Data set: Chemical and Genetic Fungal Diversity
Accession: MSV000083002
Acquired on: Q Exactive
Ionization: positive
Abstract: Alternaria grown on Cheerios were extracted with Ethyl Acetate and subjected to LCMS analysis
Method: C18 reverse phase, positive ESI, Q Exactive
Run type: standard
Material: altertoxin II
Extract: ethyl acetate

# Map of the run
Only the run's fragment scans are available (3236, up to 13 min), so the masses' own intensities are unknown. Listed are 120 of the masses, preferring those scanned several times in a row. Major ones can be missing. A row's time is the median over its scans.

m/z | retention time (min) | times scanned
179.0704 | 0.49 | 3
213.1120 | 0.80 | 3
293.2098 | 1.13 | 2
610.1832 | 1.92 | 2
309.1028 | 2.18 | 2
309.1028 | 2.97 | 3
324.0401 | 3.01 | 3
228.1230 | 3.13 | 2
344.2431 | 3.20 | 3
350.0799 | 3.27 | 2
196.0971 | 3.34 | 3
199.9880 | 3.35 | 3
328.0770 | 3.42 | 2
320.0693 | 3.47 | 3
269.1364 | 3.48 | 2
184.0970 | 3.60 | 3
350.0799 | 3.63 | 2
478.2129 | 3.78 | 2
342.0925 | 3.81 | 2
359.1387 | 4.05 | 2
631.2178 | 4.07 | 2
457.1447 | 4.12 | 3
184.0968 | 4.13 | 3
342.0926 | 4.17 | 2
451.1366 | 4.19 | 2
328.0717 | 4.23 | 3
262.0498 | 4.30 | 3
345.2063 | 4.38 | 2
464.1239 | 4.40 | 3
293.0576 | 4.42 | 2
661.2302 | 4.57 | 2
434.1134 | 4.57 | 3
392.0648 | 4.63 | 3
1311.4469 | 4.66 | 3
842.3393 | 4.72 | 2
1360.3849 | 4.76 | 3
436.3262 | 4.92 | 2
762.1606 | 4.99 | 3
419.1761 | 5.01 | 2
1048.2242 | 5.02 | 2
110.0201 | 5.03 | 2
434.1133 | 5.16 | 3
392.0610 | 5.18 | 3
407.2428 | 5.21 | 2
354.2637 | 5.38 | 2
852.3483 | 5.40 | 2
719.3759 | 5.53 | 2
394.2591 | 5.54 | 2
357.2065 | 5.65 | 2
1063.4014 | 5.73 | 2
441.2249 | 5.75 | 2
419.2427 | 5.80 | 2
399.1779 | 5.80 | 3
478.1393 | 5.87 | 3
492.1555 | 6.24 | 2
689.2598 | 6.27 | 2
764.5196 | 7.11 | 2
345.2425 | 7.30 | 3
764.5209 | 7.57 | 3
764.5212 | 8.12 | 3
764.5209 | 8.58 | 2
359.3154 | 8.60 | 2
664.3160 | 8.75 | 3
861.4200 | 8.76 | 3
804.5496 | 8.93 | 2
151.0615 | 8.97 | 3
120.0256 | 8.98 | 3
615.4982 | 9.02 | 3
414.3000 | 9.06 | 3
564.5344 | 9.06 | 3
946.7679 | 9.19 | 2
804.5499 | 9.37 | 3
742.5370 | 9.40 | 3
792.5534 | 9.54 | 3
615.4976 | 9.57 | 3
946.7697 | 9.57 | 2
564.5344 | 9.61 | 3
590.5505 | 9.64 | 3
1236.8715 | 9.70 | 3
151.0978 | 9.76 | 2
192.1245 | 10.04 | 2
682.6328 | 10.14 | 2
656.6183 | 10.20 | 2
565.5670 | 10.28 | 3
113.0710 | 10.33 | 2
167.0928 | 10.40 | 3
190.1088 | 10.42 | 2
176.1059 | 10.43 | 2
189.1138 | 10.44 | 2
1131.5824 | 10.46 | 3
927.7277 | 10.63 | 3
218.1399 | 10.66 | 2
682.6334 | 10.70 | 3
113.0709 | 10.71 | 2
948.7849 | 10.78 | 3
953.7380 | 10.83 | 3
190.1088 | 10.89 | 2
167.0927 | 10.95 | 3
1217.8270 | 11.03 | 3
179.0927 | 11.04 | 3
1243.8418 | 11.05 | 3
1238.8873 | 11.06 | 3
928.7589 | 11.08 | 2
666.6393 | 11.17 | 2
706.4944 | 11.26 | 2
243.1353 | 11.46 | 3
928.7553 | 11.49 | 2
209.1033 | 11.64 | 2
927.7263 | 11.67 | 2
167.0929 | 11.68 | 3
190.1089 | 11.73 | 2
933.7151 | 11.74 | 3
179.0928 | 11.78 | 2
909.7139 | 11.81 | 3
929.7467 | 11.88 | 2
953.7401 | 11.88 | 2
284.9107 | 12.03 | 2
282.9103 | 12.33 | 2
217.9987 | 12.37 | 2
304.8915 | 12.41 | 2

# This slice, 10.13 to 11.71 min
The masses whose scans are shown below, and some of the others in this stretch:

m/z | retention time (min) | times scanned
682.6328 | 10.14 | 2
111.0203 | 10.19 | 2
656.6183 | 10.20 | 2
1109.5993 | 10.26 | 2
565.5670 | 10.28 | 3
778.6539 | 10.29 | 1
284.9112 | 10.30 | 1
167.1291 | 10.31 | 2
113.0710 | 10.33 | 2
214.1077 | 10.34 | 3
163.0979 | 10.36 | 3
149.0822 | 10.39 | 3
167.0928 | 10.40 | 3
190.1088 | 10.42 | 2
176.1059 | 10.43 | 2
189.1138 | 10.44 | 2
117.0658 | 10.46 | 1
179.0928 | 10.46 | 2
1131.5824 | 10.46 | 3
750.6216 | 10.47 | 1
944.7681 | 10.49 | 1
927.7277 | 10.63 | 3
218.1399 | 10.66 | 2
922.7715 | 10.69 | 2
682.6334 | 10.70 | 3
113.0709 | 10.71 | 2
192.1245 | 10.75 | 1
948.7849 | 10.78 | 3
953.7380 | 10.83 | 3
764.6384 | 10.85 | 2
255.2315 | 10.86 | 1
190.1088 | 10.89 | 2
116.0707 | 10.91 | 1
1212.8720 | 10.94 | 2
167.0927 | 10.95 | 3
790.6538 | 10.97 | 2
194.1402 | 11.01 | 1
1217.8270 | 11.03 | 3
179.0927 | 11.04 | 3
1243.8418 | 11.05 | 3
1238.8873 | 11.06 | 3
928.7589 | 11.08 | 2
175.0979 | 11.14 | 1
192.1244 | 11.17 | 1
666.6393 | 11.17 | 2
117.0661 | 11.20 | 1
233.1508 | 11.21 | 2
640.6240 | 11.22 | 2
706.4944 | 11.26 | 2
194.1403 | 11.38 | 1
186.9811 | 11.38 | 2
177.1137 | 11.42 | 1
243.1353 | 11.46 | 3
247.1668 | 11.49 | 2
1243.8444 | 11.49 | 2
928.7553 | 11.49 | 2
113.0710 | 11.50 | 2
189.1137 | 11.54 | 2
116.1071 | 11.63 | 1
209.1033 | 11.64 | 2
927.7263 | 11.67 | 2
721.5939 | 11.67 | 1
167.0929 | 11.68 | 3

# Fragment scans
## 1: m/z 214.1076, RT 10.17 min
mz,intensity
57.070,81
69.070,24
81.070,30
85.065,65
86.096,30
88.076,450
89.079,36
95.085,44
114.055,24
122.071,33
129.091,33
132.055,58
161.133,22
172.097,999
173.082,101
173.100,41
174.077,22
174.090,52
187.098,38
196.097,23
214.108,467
Composition C10H16NO4+; not identified further.
Peaks:
m/z 214.108 C10H16NO4+ (precursor)
m/z 172.097 C8H14NO3+ loss of C2H2O
m/z 95.085 C7H11+
m/z 88.076 C4H10NO+
m/z 85.065 C5H9O+
m/z 57.070 C4H9+

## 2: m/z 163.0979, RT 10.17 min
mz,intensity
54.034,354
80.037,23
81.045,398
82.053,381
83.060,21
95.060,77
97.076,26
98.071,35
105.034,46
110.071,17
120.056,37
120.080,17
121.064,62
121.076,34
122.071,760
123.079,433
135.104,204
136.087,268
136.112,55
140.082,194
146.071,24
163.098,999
Composition C8H11N4+; not identified further.
Peaks:
m/z 163.098 C8H11N4+ (precursor)
m/z 136.087 C7H10N3+ loss of HCN
m/z 123.079 C6H9N3+•
m/z 122.071 C6H8N3+ loss of C2H3N
m/z 121.076 C7H9N2+ loss of CH2N2
m/z 120.056 C6H6N3+ loss of C2H5N
m/z 98.071 C4H8N3+ loss of C4H3N
m/z 95.060 C5H7N2+ loss of C3H4N2
m/z 81.045 C4H5N2+ loss of C4H6N2
m/z 54.034 C3H4N+

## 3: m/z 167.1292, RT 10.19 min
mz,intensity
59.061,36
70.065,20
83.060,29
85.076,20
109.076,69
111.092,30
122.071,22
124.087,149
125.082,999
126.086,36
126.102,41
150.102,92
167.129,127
Composition C8H15N4+; not identified further.
Peaks:
m/z 167.129 C8H15N4+ (precursor)
m/z 150.102 C8H12N3+ loss of NH3
m/z 126.102 C6H12N3+ loss of C2H3N
m/z 125.082 C5H9N4+ loss of C3H6
m/z 124.087 C6H10N3+ loss of C2H5N
m/z 109.076 C6H9N2+ loss of C2H6N2

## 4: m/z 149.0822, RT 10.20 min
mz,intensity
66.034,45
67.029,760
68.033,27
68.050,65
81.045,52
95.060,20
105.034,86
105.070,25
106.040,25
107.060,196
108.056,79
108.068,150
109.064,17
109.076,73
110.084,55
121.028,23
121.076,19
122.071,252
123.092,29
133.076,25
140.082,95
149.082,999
Composition C7H9N4+; not identified further.
Peaks:
m/z 149.082 C7H9N4+ (precursor)
m/z 122.071 C6H8N3+ loss of HCN
m/z 109.076 C6H9N2+ loss of CN2
m/z 108.068 C6H8N2+•
m/z 108.056 C5H6N3+ loss of C2H3N
m/z 107.060 C6H7N2+ loss of CH2N2
m/z 81.045 C4H5N2+ loss of C3H4N2
m/z 68.050 C4H6N+ loss of C3H3N3
m/z 67.029 C3H3N2+ loss of C4H6N2
m/z 66.034 C4H4N+ loss of C3H5N3

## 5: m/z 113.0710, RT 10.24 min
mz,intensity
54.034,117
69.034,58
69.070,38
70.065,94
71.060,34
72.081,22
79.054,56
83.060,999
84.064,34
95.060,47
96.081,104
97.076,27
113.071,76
C5H9N2O+; most likely C5H8N2O as [M+H]+. No structure assigned.
Peaks:
m/z 113.071 C5H9N2O+ (precursor)
m/z 95.060 C5H7N2+ loss of H2O
m/z 83.060 C4H7N2+ loss of CH2O
m/z 70.065 C4H8N+ loss of HNCO
m/z 69.034 C4H5O+ loss of CH4N2
m/z 54.034 C3H4N+ loss of C2H5NO
Possible structures for C5H8N2O [M+H]+ (probability):
2H-pyrimidin-1-ylmethanol, OCN1C=CC=NC1: 0.28
other: 0.72

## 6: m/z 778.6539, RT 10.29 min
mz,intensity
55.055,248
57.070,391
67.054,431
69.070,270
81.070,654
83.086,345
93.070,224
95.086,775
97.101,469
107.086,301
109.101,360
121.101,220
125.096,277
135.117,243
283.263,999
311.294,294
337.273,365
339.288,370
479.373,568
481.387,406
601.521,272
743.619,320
Losses from the precursor: H2O + NH3 to 743.619. By mass alone: 135.117 C10H15+, 125.096 C8H13O+, 121.101 C9H13+, 109.101 C8H13+, 107.086 C8H11+, 97.101 C7H13+, 95.086 C7H11+, 93.070 C7H9+, 83.086 C6H11+, 81.070 C6H9+, 69.070 C5H9+, 67.054 C5H7+, 57.070 C4H9+, 55.055 C4H7+.

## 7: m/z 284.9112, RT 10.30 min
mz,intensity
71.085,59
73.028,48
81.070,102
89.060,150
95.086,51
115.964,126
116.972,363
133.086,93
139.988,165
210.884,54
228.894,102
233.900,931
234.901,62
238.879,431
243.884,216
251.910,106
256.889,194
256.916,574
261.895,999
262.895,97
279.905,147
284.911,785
Reads as inorganic or metal-containing ion.

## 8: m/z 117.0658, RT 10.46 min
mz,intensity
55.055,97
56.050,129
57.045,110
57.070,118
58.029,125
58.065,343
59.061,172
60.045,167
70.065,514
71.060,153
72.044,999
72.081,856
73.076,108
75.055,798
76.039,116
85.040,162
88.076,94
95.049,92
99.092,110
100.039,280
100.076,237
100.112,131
C4H9N2O2+; most likely C4H8N2O2 as [M+H]+. No structure assigned.
Peaks:
m/z 100.039 C4H6NO2+ loss of NH3
m/z 85.040 C3H5N2O+ loss of CH4O
m/z 76.039 C2H6NO2+ loss of C2H3N
m/z 75.055 C2H7N2O+ loss of C2H2O
m/z 73.076 C3H9N2+ loss of CO2
m/z 72.044 C3H6NO+ loss of CH3NO
m/z 71.060 C3H7N2+ loss of CH2O2
m/z 60.045 C2H6NO+ loss of C2H3NO
m/z 59.061 C2H7N2+ loss of C2H2O2
m/z 58.065 C3H8N+ loss of CHNO2
m/z 58.029 C2H4NO+ loss of C2H5NO
m/z 57.045 C2H5N2+ loss of C2H4O2
m/z 56.050 C3H6N+ loss of CH3NO2
Possible structures for C4H8N2O2 [M+H]+ (probability):
CC(=O)NNC(C)=O: 0.11
N-Acetylglycinamide, CC(=O)NCC(N)=O: 0.04
other: 0.85

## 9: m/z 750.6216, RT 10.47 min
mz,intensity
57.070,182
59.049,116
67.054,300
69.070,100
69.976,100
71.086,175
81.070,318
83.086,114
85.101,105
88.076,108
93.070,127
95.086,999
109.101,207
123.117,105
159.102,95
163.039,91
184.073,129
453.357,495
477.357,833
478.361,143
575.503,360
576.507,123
Composition C43H85NNaO7+; not identified further. Another ion of the same compound would help confirm this.
Peaks:
m/z 453.357 C27H49O5+
m/z 163.039 C9H7O3+
m/z 159.102 C8H15O3+
m/z 123.117 C9H15+
m/z 109.101 C8H13+
m/z 95.086 C7H11+
m/z 93.070 C7H9+
m/z 88.076 C4H10NO+
m/z 85.101 C6H13+
m/z 83.086 C6H11+
m/z 81.070 C6H9+
m/z 71.086 C5H11+
m/z 69.070 C5H9+
m/z 67.054 C5H7+
m/z 59.049 C3H7O+
m/z 57.070 C4H9+

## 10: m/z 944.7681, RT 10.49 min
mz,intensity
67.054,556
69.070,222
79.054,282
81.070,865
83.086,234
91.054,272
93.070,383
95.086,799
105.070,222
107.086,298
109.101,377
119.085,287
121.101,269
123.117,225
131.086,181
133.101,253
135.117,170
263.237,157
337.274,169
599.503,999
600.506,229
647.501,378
[M+NH4]+ of TG 58:10, C61H98O6 (rule-based lipid annotation). Only the total of carbons and double bonds is known.
Peaks:
m/z 599.503 C39H67O4+
m/z 337.274 C21H37O3+
m/z 263.237 C18H31O+
m/z 135.117 C10H15+
m/z 133.101 C10H13+
m/z 131.086 C10H11+
m/z 123.117 C9H15+
m/z 121.101 C9H13+
m/z 119.085 C9H11+
m/z 109.101 C8H13+
m/z 107.086 C8H11+
m/z 105.070 C8H9+
m/z 95.086 C7H11+
m/z 93.070 C7H9+
m/z 91.054 C7H7+
m/z 83.086 C6H11+
m/z 81.070 C6H9+
m/z 79.054 C6H7+
m/z 69.070 C5H9+
m/z 67.054 C5H7+

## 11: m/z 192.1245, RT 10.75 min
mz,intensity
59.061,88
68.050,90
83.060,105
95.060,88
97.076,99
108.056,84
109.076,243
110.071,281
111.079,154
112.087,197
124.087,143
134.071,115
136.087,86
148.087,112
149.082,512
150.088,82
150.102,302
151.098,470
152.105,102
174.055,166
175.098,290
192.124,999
Composition C9H14N5+; not identified further.
Peaks:
m/z 192.124 C9H14N5+ (precursor)
m/z 175.098 C9H11N4+ loss of NH3
m/z 152.105 C7H12N4+•
m/z 151.098 C7H11N4+ loss of C2H3N
m/z 150.102 C8H12N3+ loss of CH2N2
m/z 149.082 C7H9N4+ loss of C2H5N
m/z 148.087 C8H10N3+ loss of CH4N2
m/z 136.087 C7H10N3+ loss of C2H4N2
m/z 134.071 C7H8N3+ loss of C2H6N2
m/z 124.087 C6H10N3+ loss of C3H4N2
m/z 112.087 C5H10N3+ loss of C4H4N2
m/z 110.071 C5H8N3+ loss of C4H6N2
m/z 109.076 C6H9N2+ loss of C3H5N3
m/z 108.056 C5H6N3+ loss of C4H8N2
m/z 97.076 C5H9N2+ loss of C4H5N3
m/z 95.060 C5H7N2+ loss of C4H7N3
m/z 83.060 C4H7N2+
m/z 68.050 C4H6N+
m/z 59.061 C2H7N2+

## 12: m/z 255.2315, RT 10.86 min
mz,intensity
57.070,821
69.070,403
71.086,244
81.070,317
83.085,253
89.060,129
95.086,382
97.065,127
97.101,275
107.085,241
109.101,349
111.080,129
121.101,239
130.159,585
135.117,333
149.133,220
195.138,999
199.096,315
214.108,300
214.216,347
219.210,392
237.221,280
Composition C16H31O2+; not identified further. Likely class: Fatty Acyls.
Peaks:
m/z 237.221 C16H29O+ loss of H2O
m/z 219.210 C16H27+ loss of 2 H2O
m/z 135.117 C10H15+
m/z 121.101 C9H13+
m/z 111.080 C7H11O+
m/z 109.101 C8H13+
m/z 107.085 C8H11+
m/z 97.101 C7H13+
m/z 97.065 C6H9O+
m/z 95.086 C7H11+
m/z 83.085 C6H11+
m/z 81.070 C6H9+
m/z 71.086 C5H11+
m/z 69.070 C5H9+
m/z 57.070 C4H9+

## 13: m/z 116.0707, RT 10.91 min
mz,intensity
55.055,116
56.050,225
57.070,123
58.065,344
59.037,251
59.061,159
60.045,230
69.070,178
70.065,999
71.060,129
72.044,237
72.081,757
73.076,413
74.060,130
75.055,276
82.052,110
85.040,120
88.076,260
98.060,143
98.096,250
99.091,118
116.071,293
Tentatively Proline, O=C(O)C1CCCN1 (C5H9NO2, [M+H]+).
Peaks:
m/z 116.071 C5H10NO2+ (precursor)
m/z 98.060 C5H8NO+ loss of H2O
m/z 88.076 C4H10NO+ loss of CO
m/z 74.060 C3H8NO+ loss of C2H2O
m/z 72.081 C4H10N+ loss of CO2
m/z 72.044 C3H6NO+ loss of C2H4O
m/z 70.065 C4H8N+ loss of CH2O2
m/z 60.045 C2H6NO+ loss of C3H4O
m/z 58.065 C3H8N+ loss of C2H2O2
m/z 57.070 C4H9+ loss of CHNO2
m/z 56.050 C3H6N+ loss of C2H4O2
m/z 55.055 C4H7+ loss of CH3NO2
Possible structures for C5H9NO2 [M+H]+ (probability):
Proline, O=C(O)C1CCCN1: 0.69
2-(prop-1-enylamino)acetic acid, CC=CNCC(=O)O: 0.05
other: 0.26

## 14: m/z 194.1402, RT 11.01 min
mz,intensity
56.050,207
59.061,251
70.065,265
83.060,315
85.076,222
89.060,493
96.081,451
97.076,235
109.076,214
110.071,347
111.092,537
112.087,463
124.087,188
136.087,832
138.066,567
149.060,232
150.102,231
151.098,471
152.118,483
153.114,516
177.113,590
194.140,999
Composition C9H16N5+; not identified further.
Peaks:
m/z 194.140 C9H16N5+ (precursor)
m/z 153.114 C7H13N4+ loss of C2H3N
m/z 152.118 C8H14N3+ loss of CH2N2
m/z 151.098 C7H11N4+ loss of C2H5N
m/z 150.102 C8H12N3+ loss of CH4N2
m/z 136.087 C7H10N3+ loss of C2H6N2
m/z 124.087 C6H10N3+ loss of C3H6N2
m/z 112.087 C5H10N3+ loss of C4H6N2
m/z 111.092 C6H11N2+ loss of C3H5N3
m/z 110.071 C5H8N3+ loss of C4H8N2
m/z 109.076 C6H9N2+ loss of C3H7N3
m/z 97.076 C5H9N2+ loss of C4H7N3
m/z 96.081 C6H10N+ loss of C3H6N4
m/z 85.076 C4H9N2+
m/z 83.060 C4H7N2+
m/z 70.065 C4H8N+
m/z 59.061 C2H7N2+
m/z 56.050 C3H6N+

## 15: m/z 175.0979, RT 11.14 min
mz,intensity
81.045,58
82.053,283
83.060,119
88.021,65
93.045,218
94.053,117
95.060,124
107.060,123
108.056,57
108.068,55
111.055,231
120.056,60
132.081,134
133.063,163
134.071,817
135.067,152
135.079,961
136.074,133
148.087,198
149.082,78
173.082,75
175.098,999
Composition C9H11N4+; not identified further.
Peaks:
m/z 175.098 C9H11N4+ (precursor)
m/z 149.082 C7H9N4+ loss of C2H2
m/z 148.087 C8H10N3+ loss of HCN
m/z 135.079 C7H9N3+•
m/z 135.067 C6H7N4+ loss of C3H4
m/z 134.071 C7H8N3+ loss of C2H3N
m/z 133.063 C7H7N3+•
m/z 120.056 C6H6N3+ loss of C3H5N
m/z 108.056 C5H6N3+ loss of C4H5N
m/z 107.060 C6H7N2+ loss of C3H4N2
m/z 95.060 C5H7N2+ loss of C4H4N2
m/z 94.053 C5H6N2+•
m/z 93.045 C5H5N2+ loss of C4H6N2
m/z 83.060 C4H7N2+ loss of C5H4N2
m/z 81.045 C4H5N2+ loss of C5H6N2

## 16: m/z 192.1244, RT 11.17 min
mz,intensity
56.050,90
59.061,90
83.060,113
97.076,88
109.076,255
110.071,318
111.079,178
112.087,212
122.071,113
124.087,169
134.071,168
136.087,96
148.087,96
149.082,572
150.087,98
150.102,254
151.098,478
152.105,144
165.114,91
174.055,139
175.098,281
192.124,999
Composition C9H14N5+; not identified further.
Peaks:
m/z 192.124 C9H14N5+ (precursor)
m/z 175.098 C9H11N4+ loss of NH3
m/z 165.114 C8H13N4+ loss of HCN
m/z 152.105 C7H12N4+•
m/z 151.098 C7H11N4+ loss of C2H3N
m/z 150.102 C8H12N3+ loss of CH2N2
m/z 149.082 C7H9N4+ loss of C2H5N
m/z 148.087 C8H10N3+ loss of CH4N2
m/z 136.087 C7H10N3+ loss of C2H4N2
m/z 134.071 C7H8N3+ loss of C2H6N2
m/z 124.087 C6H10N3+ loss of C3H4N2
m/z 122.071 C6H8N3+ loss of C3H6N2
m/z 112.087 C5H10N3+ loss of C4H4N2
m/z 110.071 C5H8N3+ loss of C4H6N2
m/z 109.076 C6H9N2+ loss of C3H5N3
m/z 97.076 C5H9N2+ loss of C4H5N3
m/z 83.060 C4H7N2+
m/z 59.061 C2H7N2+
m/z 56.050 C3H6N+

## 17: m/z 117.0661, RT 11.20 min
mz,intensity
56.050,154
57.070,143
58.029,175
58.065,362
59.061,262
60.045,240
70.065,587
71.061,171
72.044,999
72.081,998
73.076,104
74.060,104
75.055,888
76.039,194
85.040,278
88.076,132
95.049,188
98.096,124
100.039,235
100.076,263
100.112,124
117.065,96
C4H9N2O2+; most likely C4H8N2O2 as [M+H]+. No structure assigned.
Peaks:
m/z 117.065 C4H9N2O2+ (precursor)
m/z 100.039 C4H6NO2+ loss of NH3
m/z 85.040 C3H5N2O+ loss of CH4O
m/z 76.039 C2H6NO2+ loss of C2H3N
m/z 75.055 C2H7N2O+ loss of C2H2O
m/z 74.060 C3H8NO+ loss of HNCO
m/z 73.076 C3H9N2+ loss of CO2
m/z 72.044 C3H6NO+ loss of CH3NO
m/z 71.061 C3H7N2+ loss of CH2O2
m/z 60.045 C2H6NO+ loss of C2H3NO
m/z 59.061 C2H7N2+ loss of C2H2O2
m/z 58.065 C3H8N+ loss of CHNO2
m/z 58.029 C2H4NO+ loss of C2H5NO
m/z 56.050 C3H6N+ loss of CH3NO2

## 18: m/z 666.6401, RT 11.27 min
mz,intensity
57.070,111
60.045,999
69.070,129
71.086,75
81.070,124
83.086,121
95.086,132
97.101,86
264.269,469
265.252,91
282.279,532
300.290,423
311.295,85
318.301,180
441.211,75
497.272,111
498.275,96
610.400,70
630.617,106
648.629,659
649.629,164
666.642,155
Tentatively the lipid Cer 42:1;O3 (C42H83NO4, [M+H]+).
Peaks:
m/z 666.642 C42H84NO4+ (precursor)
m/z 648.629 C42H82NO3+ loss of H2O
m/z 630.617 C42H80NO2+ loss of 2 H2O
m/z 318.301 C18H40NO3+
m/z 311.295 C20H39O2+
m/z 300.290 C18H38NO2+
m/z 282.279 C18H36NO+
m/z 265.252 C18H33O+
m/z 264.269 C18H34N+
m/z 97.101 C7H13+
m/z 95.086 C7H11+
m/z 83.086 C6H11+
m/z 81.070 C6H9+
m/z 71.086 C5H11+
m/z 69.070 C5H9+
m/z 60.045 C2H6NO+
m/z 57.070 C4H9+

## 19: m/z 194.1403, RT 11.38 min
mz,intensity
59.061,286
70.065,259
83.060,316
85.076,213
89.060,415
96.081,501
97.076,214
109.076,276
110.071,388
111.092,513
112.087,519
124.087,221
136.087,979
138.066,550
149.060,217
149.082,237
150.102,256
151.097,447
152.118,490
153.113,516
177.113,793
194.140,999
Composition C9H16N5+; not identified further.
Peaks:
m/z 194.140 C9H16N5+ (precursor)
m/z 153.113 C7H13N4+ loss of C2H3N
m/z 152.118 C8H14N3+ loss of CH2N2
m/z 151.097 C7H11N4+ loss of C2H5N
m/z 150.102 C8H12N3+ loss of CH4N2
m/z 149.082 C7H9N4+ loss of C2H7N
m/z 136.087 C7H10N3+ loss of C2H6N2
m/z 124.087 C6H10N3+ loss of C3H6N2
m/z 112.087 C5H10N3+ loss of C4H6N2
m/z 111.092 C6H11N2+ loss of C3H5N3
m/z 110.071 C5H8N3+ loss of C4H8N2
m/z 109.076 C6H9N2+ loss of C3H7N3
m/z 97.076 C5H9N2+ loss of C4H7N3
m/z 96.081 C6H10N+ loss of C3H6N4
m/z 85.076 C4H9N2+
m/z 83.060 C4H7N2+
m/z 70.065 C4H8N+
m/z 59.061 C2H7N2+

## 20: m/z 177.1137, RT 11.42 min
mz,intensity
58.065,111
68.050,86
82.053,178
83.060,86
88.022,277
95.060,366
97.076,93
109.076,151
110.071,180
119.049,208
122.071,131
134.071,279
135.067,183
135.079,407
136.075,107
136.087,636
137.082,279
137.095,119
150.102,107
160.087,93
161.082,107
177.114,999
Best ion formula, uncertain: C9H13N4+.
Peaks:
m/z 177.114 C9H13N4+ (precursor)
m/z 161.082 C8H9N4+ loss of CH4
m/z 160.087 C9H10N3+ loss of NH3
m/z 150.102 C8H12N3+ loss of HCN
m/z 137.095 C7H11N3+•
m/z 137.082 C6H9N4+ loss of C3H4
m/z 136.087 C7H10N3+ loss of C2H3N
m/z 136.075 C6H8N4+•
m/z 135.079 C7H9N3+•
m/z 135.067 C6H7N4+ loss of C3H6
m/z 134.071 C7H8N3+ loss of C2H5N
m/z 122.071 C6H8N3+ loss of C3H5N
m/z 110.071 C5H8N3+ loss of C4H5N
m/z 109.076 C6H9N2+ loss of C3H4N2
m/z 97.076 C5H9N2+ loss of C4H4N2
m/z 95.060 C5H7N2+ loss of C4H6N2
m/z 83.060 C4H7N2+ loss of C5H6N2
m/z 68.050 C4H6N+
m/z 58.065 C3H8N+

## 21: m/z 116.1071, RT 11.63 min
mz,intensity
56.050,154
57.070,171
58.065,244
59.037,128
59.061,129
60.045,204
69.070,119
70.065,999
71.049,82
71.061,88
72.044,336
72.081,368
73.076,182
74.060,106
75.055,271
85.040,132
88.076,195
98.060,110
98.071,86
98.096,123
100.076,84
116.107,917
Losses from the precursor: H2O to 98.096, C2H4 to 88.076, C2H6O to 70.065, C4H8 to 60.045. Candidate ion formulas, none certain: C6H14NO+, score 0.79. Assuming C6H14NO+: assigned product ions: 100.076 C5H10NO+, 98.096 C6H12N+, 88.076 C4H10NO+, 74.060 C3H8NO+, 72.081 C4H10N+, 72.044 C3H6NO+, 71.049 C4H7O+, 70.065 C4H8N+, 69.070 C5H9+, 60.045 C2H6NO+, 58.065 C3H8N+, 57.070 C4H9+, 56.050 C3H6N+.

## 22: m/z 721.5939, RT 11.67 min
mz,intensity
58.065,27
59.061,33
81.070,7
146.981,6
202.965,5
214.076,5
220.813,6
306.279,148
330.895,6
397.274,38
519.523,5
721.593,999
Best ion formula, uncertain: C42H82NaO7+. Another ion of the same compound would help confirm this.

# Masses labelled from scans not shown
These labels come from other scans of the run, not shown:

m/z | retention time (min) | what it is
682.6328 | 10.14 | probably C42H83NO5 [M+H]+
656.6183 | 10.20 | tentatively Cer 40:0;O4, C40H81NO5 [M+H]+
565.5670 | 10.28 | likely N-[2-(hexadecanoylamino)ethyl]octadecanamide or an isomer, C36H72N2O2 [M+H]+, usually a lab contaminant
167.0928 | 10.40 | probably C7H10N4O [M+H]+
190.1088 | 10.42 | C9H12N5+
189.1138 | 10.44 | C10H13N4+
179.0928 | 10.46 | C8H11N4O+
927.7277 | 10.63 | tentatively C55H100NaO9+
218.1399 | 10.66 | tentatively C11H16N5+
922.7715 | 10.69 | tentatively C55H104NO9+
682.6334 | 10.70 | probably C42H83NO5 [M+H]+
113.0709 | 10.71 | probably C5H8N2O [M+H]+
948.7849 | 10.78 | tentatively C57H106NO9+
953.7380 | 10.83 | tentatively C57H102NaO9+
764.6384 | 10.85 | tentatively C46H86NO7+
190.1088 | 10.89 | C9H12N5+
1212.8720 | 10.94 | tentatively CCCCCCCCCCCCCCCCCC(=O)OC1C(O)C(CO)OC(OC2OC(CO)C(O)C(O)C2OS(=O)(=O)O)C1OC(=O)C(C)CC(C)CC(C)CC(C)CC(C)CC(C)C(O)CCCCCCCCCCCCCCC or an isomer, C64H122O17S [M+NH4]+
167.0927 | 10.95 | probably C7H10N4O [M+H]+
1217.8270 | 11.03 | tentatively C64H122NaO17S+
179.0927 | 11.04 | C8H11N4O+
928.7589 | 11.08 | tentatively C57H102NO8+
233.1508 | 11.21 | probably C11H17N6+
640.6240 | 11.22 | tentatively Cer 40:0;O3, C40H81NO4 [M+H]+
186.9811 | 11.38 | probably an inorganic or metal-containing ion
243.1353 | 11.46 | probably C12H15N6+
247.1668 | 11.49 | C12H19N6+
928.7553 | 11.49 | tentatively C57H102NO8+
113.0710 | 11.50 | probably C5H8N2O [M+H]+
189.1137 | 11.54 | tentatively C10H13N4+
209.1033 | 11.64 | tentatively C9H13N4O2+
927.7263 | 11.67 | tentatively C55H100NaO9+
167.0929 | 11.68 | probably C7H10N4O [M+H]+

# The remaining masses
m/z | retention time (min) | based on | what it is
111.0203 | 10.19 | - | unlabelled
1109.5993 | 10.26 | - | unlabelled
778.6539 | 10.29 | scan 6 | unlabelled
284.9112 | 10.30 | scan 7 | probably an inorganic or metal-containing ion
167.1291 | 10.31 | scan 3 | C8H15N4+
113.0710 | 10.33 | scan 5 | probably C5H8N2O [M+H]+
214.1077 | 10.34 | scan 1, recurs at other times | C10H16NO4+ (perhaps background, or a peak's tail)
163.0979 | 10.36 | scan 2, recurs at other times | C8H11N4+ (perhaps background, or a peak's tail)
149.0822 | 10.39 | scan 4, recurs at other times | C7H9N4+ (perhaps background, or a peak's tail)
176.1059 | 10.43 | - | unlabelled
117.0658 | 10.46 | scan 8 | probably C4H8N2O2 [M+H]+
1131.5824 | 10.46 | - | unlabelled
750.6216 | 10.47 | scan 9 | probably C43H85NNaO7+
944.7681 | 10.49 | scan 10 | TG 58:10, C61H98O6 [M+NH4]+
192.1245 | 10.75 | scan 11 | C9H14N5+
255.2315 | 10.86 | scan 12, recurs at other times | C16H31O2+ (perhaps background, or a peak's tail)
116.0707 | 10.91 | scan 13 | tentatively Proline, C5H9NO2 [M+H]+
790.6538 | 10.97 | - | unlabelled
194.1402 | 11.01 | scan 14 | C9H16N5+
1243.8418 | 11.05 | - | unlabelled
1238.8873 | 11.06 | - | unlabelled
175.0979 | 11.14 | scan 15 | C9H11N4+
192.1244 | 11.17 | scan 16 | C9H14N5+
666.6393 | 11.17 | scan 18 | tentatively Cer 42:1;O3, C42H83NO4 [M+H]+
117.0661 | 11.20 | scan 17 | probably C4H8N2O2 [M+H]+
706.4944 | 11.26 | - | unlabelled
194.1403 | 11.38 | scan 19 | C9H16N5+
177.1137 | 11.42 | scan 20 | tentatively C9H13N4+
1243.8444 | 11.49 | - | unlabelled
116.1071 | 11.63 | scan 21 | unlabelled
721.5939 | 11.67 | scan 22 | tentatively C42H82NaO7+